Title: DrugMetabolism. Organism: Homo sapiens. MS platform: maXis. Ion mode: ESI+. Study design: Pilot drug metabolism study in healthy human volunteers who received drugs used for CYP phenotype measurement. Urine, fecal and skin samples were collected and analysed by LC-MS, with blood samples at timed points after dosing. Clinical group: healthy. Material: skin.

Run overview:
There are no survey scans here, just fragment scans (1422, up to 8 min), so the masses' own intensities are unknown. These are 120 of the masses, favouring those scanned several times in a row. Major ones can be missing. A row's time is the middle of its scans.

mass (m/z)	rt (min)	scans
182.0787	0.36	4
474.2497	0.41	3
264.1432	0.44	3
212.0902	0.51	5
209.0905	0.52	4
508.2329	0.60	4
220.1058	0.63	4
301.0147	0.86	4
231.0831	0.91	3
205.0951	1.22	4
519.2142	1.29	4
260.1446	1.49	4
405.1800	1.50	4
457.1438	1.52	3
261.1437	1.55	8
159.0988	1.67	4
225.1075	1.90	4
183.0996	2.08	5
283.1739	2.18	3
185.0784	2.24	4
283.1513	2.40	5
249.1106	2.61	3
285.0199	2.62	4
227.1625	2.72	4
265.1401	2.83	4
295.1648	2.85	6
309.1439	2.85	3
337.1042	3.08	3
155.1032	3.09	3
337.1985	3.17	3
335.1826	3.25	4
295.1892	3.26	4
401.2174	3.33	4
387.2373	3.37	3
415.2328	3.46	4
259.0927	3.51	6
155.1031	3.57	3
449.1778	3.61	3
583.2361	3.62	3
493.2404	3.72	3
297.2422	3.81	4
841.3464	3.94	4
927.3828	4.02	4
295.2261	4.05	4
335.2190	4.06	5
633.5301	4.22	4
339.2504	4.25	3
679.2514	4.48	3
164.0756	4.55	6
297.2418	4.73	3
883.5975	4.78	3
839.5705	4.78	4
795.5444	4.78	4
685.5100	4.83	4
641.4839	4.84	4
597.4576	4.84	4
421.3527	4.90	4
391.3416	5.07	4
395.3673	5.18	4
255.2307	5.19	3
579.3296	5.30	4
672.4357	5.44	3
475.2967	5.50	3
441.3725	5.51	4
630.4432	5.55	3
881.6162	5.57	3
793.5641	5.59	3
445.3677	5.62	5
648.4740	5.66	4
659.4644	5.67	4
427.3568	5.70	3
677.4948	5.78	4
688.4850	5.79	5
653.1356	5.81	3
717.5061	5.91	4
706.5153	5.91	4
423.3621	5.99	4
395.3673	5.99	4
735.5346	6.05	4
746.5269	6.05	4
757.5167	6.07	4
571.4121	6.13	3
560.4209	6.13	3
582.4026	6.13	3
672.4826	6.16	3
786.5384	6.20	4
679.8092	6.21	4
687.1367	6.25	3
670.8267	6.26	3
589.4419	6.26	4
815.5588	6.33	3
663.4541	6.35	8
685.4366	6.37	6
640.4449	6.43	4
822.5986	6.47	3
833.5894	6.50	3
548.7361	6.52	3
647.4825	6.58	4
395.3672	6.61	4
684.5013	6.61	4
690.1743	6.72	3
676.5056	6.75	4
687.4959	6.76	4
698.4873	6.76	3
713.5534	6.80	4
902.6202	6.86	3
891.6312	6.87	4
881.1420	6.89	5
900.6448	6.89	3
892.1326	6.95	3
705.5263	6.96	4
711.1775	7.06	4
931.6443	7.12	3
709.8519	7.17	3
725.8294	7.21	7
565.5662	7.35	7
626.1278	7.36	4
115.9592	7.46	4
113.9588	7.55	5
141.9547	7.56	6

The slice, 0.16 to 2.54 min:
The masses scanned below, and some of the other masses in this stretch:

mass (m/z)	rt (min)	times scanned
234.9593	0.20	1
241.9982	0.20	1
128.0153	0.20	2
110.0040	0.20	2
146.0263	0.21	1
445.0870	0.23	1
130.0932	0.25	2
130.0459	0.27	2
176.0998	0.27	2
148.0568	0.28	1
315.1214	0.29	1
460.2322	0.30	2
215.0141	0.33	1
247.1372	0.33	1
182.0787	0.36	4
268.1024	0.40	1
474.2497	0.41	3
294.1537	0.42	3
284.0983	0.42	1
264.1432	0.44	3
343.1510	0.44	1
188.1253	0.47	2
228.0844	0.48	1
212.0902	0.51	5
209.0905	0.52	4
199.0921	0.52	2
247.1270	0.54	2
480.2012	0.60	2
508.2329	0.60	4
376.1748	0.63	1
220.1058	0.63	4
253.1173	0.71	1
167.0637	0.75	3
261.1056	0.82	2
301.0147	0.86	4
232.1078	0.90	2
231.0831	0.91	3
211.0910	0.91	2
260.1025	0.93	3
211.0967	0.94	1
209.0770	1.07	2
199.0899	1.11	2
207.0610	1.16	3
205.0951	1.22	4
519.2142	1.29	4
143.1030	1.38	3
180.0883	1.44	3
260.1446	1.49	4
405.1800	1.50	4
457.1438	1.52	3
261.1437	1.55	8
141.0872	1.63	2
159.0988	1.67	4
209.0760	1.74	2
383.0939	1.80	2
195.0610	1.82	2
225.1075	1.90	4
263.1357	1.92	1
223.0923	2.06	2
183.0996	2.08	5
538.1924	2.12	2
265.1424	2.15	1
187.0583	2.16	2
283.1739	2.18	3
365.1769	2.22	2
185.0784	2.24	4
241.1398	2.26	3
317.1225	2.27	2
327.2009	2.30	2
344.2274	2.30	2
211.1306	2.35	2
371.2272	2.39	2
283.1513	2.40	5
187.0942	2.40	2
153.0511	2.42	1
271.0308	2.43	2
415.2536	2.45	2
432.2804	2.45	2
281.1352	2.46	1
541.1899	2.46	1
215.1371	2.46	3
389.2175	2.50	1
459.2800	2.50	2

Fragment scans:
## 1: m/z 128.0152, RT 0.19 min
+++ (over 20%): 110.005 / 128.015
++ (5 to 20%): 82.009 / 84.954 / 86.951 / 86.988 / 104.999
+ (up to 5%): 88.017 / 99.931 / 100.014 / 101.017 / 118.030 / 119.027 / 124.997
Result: Tentatively Pyrithione, On1ccccc1=S (C5H5NOS, [M+H]+). Estimated probability 0.64.
Possible structures for C5H5NOS [M+H]+ (probability):
  Pyrithione, On1ccccc1=S 0.64
  not listed 0.36
Peaks:
  m/z 86.988 C3H3OS+
  m/z 110.005 C5H4NS+
  m/z 128.015 C5H6NOS+ precursor

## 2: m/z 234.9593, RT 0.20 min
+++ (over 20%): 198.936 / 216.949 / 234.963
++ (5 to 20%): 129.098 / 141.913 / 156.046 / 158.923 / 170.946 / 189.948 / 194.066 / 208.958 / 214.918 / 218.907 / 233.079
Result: Neutral losses: H2O to 216.949, 2 H2O to 198.936. Tentative formulas, best first: C5H9Cl2O4S+ 0.12. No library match.

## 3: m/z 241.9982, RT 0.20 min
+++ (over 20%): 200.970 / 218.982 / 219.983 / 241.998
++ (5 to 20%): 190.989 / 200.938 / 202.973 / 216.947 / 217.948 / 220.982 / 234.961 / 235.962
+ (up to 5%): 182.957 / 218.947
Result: Likely inorganic or metal-containing ion. Estimated probability 0.80.

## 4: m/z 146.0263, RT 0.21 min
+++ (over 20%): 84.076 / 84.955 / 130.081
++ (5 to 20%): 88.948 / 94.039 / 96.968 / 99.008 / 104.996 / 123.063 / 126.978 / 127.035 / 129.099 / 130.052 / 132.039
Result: Tentative composition C5H8NO2S+. This ion alone may not settle the call. Much of the strong signal is not assigned to this ion.

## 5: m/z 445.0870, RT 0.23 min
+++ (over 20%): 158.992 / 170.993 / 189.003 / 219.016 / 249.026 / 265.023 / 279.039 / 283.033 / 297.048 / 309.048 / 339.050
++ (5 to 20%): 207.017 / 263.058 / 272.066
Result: Likely metal adduct ion. Estimated probability 0.86.

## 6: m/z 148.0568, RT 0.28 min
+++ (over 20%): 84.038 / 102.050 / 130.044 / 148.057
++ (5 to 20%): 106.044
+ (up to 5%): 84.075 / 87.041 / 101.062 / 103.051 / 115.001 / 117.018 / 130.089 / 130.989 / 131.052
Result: Tentative composition C3H11NNaO4+. This ion alone may not settle the call.

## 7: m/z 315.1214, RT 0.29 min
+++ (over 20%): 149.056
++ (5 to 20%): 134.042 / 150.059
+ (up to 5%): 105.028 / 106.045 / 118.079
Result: Tentative composition C18H19O5+. This scan alone may not settle the call. Much of the strong signal is not assigned to this ion.

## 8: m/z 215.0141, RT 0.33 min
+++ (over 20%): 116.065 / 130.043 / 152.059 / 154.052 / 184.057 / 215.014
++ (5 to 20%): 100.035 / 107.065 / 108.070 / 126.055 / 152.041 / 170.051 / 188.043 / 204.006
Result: The ion is C6H8NaO7+. This ion alone may not settle the call.

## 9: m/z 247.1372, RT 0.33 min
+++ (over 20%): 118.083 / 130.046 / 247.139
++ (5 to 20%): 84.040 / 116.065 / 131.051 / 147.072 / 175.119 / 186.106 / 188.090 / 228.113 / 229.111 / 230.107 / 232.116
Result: Tentative composition C9H19N4O4+. This scan alone may not settle the call. Estimated probability 0.69.
Possible structures for C9H18N4O4 [M+H]+ (probability):
  Octopine, CC(NC(CCCNC(=N)N)C(=O)O)C(=O)O 0.08
  CC(O)C(=O)NC(CCCNC(=N)N)C(=O)O (in silico) 0.03
  not listed 0.89
Peaks:
  m/z 175.119 C6H15N4O2+
  m/z 188.090 C8H14NO4+
  m/z 247.139 C9H19N4O4+ precursor

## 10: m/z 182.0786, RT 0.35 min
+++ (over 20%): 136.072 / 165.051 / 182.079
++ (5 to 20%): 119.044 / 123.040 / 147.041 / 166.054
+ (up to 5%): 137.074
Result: Tentative composition C7H13NNaO3+. This scan alone may not settle the call. Estimated probability 0.75.
Peaks:
  m/z 123.040 C5H8NaO2+
  m/z 136.072 C6H11NNaO+
  m/z 165.051 C7H10NaO3+
  m/z 182.079 C7H13NNaO3+ precursor

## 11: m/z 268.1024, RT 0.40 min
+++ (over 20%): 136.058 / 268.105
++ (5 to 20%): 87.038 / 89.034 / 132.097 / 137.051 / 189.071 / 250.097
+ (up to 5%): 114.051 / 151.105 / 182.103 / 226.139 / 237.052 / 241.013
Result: Ion C10H14N5O4+, likely [M+H]+ of C10H13N5O4; structure open. This scan alone may not settle the call. Estimated probability 0.84.
Possible structures for C10H13N5O4 [M+H]+ (probability):
  Adenosine, Nc1ncnc2c1ncn2C1OC(CO)C(O)C1O 0.14
  not listed 0.86
Peaks:
  m/z 89.034 C2H5N2O2+
  m/z 182.103 C7H12N5O+
  m/z 268.105 C10H14N5O4+ precursor

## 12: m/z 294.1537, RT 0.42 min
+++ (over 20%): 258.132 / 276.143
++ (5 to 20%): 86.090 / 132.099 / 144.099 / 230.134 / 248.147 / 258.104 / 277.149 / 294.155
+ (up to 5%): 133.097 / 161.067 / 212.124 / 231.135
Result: Ion C12H24NO7+, likely [M+H]+ of C12H23NO7; structure open. Estimated probability 0.79.
Peaks:
  m/z 248.147 C11H22NO5+
  m/z 258.132 C12H20NO5+
  m/z 276.143 C12H22NO6+
  m/z 294.155 C12H24NO7+ precursor

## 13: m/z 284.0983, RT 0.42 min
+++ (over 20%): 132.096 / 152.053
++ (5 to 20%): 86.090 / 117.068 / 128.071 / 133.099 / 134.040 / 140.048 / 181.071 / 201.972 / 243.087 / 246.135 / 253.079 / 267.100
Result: Ion C10H14N5O5+, likely [M+H]+ of C10H13N5O5; structure open. This scan alone may not settle the call. Estimated probability 0.77.
Peaks:
  m/z 128.071 C6H10NO2+
  m/z 181.071 C7H9N4O2+

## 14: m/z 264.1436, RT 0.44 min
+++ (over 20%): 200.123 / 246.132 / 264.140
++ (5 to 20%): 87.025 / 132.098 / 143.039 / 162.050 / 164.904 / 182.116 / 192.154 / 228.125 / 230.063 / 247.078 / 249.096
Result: Tentative composition C11H22NO6+. This scan alone may not settle the call. Estimated probability 0.81.
Peaks:
  m/z 182.116 C10H16NO2+
  m/z 246.132 C11H20NO5+
  m/z 264.140 C11H22NO6+ precursor

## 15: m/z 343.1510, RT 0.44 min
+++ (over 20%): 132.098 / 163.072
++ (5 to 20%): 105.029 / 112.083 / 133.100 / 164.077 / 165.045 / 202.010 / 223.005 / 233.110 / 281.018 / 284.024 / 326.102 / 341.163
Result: The ion is C20H23O5+. This scan alone may not settle the call. Much of the strong signal is not assigned to this ion.

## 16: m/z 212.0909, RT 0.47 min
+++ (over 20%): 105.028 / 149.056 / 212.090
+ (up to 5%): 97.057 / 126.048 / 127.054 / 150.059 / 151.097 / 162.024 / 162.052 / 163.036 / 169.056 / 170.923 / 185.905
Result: Ion C10H14NO4+, likely [M+NH4]+ of C10H10O4; structure open. Much of the strong signal is not assigned to this ion.

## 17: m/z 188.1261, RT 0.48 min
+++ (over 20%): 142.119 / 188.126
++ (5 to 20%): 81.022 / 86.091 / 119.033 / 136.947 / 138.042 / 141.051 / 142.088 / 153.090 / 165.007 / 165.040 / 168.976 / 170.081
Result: Tentative composition C9H18NO3+. This scan alone may not settle the call.

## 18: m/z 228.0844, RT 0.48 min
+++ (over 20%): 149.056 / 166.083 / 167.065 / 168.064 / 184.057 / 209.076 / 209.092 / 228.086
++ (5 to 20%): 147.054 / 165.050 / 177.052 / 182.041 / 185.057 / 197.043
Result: Neutral losses: CH5N to 197.043, C2H6O to 182.041, C2H4O2 to 168.064. No confident formula. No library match.

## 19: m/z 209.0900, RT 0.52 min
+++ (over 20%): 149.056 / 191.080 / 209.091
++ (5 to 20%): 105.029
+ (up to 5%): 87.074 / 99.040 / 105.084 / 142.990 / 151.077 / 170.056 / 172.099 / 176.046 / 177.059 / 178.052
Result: Tentative composition C10H13N2O3+. This scan alone may not settle the call.

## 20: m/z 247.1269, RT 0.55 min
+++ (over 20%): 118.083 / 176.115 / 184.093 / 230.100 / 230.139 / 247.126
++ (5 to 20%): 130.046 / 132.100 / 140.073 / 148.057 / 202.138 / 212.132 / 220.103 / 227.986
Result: Tentative composition C10H19N2O5+.

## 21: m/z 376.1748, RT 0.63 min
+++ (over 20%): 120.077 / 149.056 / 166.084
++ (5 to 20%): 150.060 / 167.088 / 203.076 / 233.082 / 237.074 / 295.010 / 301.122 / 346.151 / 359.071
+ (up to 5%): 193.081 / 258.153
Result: Tentative composition C20H26NO6+. Estimated probability 0.58.
Peaks:
  m/z 166.084 C9H12NO2+
  m/z 237.074 C12H13O5+

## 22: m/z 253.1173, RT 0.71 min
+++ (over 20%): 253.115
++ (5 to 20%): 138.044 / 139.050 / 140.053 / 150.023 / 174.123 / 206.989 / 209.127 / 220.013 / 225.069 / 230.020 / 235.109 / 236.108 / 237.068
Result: Tentative composition C12H17N2O4+. This scan alone may not settle the call.

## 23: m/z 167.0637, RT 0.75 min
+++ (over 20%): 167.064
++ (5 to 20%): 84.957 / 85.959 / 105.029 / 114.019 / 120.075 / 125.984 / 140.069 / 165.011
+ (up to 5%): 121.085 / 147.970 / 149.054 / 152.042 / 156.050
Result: Neutral losses: H2O to 149.054. No confident formula. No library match.

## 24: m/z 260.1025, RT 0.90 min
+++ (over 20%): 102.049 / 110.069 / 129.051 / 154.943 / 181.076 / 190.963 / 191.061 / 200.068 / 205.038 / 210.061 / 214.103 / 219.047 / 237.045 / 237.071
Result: Tentative composition C13H14N3O3+. This scan alone may not settle the call. Much of the strong signal is not assigned to this ion.

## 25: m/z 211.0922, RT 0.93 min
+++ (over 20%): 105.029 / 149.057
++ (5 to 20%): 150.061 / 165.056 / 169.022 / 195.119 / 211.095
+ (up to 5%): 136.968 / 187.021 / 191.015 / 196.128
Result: Tentative composition C9H16NaO4+. This scan alone may not settle the call. Estimated probability 0.75.
Peaks:
  m/z 149.057 C7H10NaO2+
  m/z 211.095 C9H16NaO4+ precursor

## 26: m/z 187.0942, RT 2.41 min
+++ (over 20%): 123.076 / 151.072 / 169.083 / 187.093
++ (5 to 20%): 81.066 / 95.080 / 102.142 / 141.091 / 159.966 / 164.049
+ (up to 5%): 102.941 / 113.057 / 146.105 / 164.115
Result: Neutral losses: H2O to 169.083, 2 H2O to 151.072. Tentative formulas, best first: C7H16NaO4+ 0.13. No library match.

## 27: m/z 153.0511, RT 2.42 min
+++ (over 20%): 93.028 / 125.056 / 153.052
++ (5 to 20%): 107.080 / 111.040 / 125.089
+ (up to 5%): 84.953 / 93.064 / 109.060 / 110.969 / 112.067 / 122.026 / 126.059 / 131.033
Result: Tentative composition C6H10NaO3+. This scan alone may not settle the call.

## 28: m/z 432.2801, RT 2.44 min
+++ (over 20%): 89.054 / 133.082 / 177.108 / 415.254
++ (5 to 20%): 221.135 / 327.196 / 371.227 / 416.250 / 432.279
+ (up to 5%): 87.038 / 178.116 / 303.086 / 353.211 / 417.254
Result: Tentative composition C18H42NO10+. This ion alone may not settle the call. Estimated probability 0.88.
Peaks:
  m/z 221.135 C10H21O5+
  m/z 371.227 C16H35O9+
  m/z 415.254 C18H39O10+
  m/z 416.250 C17H38NO10+
  m/z 432.279 C18H42NO10+ precursor

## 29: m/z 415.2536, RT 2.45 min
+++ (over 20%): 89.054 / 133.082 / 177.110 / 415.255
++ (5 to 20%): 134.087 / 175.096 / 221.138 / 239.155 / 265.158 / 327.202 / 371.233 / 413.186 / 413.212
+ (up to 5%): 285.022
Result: The ion is C18H39O10+. This scan alone may not settle the call.

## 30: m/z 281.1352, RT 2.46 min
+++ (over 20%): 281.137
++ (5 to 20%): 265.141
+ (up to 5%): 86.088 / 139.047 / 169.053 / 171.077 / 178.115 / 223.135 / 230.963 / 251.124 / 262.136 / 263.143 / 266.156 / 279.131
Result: Tentative composition C15H21O5+. This scan alone may not settle the call.

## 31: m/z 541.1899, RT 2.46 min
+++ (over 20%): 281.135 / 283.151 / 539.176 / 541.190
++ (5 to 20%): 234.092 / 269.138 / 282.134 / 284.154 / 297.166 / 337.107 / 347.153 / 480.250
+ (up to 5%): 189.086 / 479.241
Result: Ion C23H34NaO13+, likely [M+Na]+ of C23H34O13; structure open. This ion alone may not settle the call. Estimated probability 0.86.
Peaks:
  m/z 189.086 C10H14NaO2+
  m/z 269.138 C14H21O5+
  m/z 347.153 C12H27O11+
  m/z 541.190 C23H34NaO13+ precursor

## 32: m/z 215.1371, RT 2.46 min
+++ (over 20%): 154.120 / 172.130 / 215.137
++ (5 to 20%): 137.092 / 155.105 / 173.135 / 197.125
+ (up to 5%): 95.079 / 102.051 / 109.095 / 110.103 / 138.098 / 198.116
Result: The ion is C10H19N2O3+. This scan alone may not settle the call. Much of the strong signal is not assigned to this ion.

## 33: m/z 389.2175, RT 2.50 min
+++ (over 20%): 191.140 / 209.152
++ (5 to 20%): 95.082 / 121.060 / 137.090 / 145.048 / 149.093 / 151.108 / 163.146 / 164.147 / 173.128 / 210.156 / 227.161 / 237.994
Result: Ion C19H33O8+, likely [M+H]+ of C19H32O8; structure open. Estimated probability 0.86.
Possible structures for C19H32O8 [M+H]+ (probability):
  icariside B5, CC1=CC(=O)CC(C)(C)C1(O)CCC(C)OC1OC(CO)C(O)C(O)C1O 0.14
  Ascleposide E, CC(=O)CCC1C2(C)COC1(C)CC(OC1OC(CO)C(O)C(O)C1O)C2 0.04
  Dihydroroseoside, CC(C=CC1(O)C(C)CC(=O)CC1(C)C)OC1OC(CO)C(O)C(O)C1O 0.04
  not listed 0.78
Peaks:
  m/z 145.048 C6H9O4+
  m/z 191.140 C13H19O+
  m/z 209.152 C13H21O2+
  m/z 227.161 C13H23O3+

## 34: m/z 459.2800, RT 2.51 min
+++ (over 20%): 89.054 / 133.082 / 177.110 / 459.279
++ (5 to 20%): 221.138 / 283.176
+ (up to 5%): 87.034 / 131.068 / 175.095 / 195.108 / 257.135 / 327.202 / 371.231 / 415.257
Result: The ion is C20H43O11+. This scan alone may not settle the call. Much of the strong signal is not assigned to this ion.

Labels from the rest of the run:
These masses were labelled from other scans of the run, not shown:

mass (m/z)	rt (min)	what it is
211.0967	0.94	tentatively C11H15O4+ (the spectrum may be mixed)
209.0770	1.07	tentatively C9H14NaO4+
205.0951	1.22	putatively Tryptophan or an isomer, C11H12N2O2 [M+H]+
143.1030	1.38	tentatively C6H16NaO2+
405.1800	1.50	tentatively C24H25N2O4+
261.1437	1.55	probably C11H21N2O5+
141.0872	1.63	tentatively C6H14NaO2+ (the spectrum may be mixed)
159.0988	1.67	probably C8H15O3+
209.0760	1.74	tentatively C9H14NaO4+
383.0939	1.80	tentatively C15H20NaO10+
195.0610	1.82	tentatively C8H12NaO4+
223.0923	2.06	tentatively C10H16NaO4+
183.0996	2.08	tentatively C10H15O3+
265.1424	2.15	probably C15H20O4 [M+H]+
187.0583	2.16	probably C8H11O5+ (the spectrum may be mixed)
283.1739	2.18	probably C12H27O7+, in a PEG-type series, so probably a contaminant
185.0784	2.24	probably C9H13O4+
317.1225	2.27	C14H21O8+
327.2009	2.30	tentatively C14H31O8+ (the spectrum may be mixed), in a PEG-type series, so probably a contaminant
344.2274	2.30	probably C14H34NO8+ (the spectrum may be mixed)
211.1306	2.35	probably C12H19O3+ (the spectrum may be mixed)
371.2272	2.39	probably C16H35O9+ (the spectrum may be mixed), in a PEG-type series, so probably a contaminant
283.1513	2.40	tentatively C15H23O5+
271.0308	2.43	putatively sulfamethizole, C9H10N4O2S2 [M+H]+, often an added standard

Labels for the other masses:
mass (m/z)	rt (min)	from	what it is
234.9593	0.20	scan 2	no label
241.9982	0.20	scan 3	probably an inorganic or metal-containing ion
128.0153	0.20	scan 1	tentatively Pyrithione, C5H5NOS [M+H]+
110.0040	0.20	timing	probably [M+H-H2O]+ of the molecule that gives 128.0153 (tentatively Pyrithione)
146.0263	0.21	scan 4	tentatively C5H8NO2S+ (the spectrum may be mixed)
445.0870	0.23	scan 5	probably a metal adduct ion
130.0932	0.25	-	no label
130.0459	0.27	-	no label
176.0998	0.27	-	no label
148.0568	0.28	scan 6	tentatively C3H11NNaO4+
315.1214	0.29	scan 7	tentatively C18H19O5+ (the spectrum may be mixed)
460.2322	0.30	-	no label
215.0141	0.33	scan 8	probably C6H8NaO7+
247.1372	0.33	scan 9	tentatively C9H19N4O4+
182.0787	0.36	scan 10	tentatively C7H13NNaO3+
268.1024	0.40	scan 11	probably C10H13N5O4 [M+H]+
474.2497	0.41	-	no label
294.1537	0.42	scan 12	probably C12H23NO7 [M+H]+
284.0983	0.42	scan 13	probably C10H13N5O5 [M+H]+
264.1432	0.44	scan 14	tentatively C11H22NO6+
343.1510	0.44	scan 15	probably C20H23O5+ (the spectrum may be mixed)
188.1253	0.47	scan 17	tentatively C9H18NO3+
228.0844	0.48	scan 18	no label
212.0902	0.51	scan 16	probably C10H10O4 [M+NH4]+ (the spectrum may be mixed)
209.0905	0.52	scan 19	tentatively C10H13N2O3+
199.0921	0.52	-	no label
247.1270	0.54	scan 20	tentatively C10H19N2O5+
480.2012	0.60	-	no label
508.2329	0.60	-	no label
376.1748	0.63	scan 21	tentatively C20H26NO6+
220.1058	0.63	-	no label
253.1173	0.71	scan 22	tentatively C12H17N2O4+
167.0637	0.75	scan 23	no label
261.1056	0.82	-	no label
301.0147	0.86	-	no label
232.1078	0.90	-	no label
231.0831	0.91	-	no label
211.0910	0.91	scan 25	tentatively C9H16NaO4+
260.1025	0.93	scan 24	tentatively C13H14N3O3+ (the spectrum may be mixed)
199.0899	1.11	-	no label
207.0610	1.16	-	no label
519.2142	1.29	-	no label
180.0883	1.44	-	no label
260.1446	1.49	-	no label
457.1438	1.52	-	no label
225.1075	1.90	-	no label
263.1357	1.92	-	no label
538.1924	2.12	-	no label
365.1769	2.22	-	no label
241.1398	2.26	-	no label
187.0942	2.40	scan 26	no label
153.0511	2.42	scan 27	tentatively C6H10NaO3+
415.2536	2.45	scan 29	probably C18H39O10+, in a PEG-type series, so probably a contaminant
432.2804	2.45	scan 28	tentatively C18H42NO10+
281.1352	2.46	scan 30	tentatively C15H21O5+
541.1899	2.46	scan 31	probably C23H34O13 [M+Na]+
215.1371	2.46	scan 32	probably C10H19N2O3+ (the spectrum may be mixed)
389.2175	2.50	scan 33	probably C19H32O8 [M+H]+
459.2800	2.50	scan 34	probably C20H43O11+ (the spectrum may be mixed), in a PEG-type series, so probably a contaminant

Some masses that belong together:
- At 0.20 min, 2 masses probably come from one molecule, tentatively Pyrithione (C5H5NOS): 128.0153 [M+H]+ and 110.0040 [M+H-H2O]+.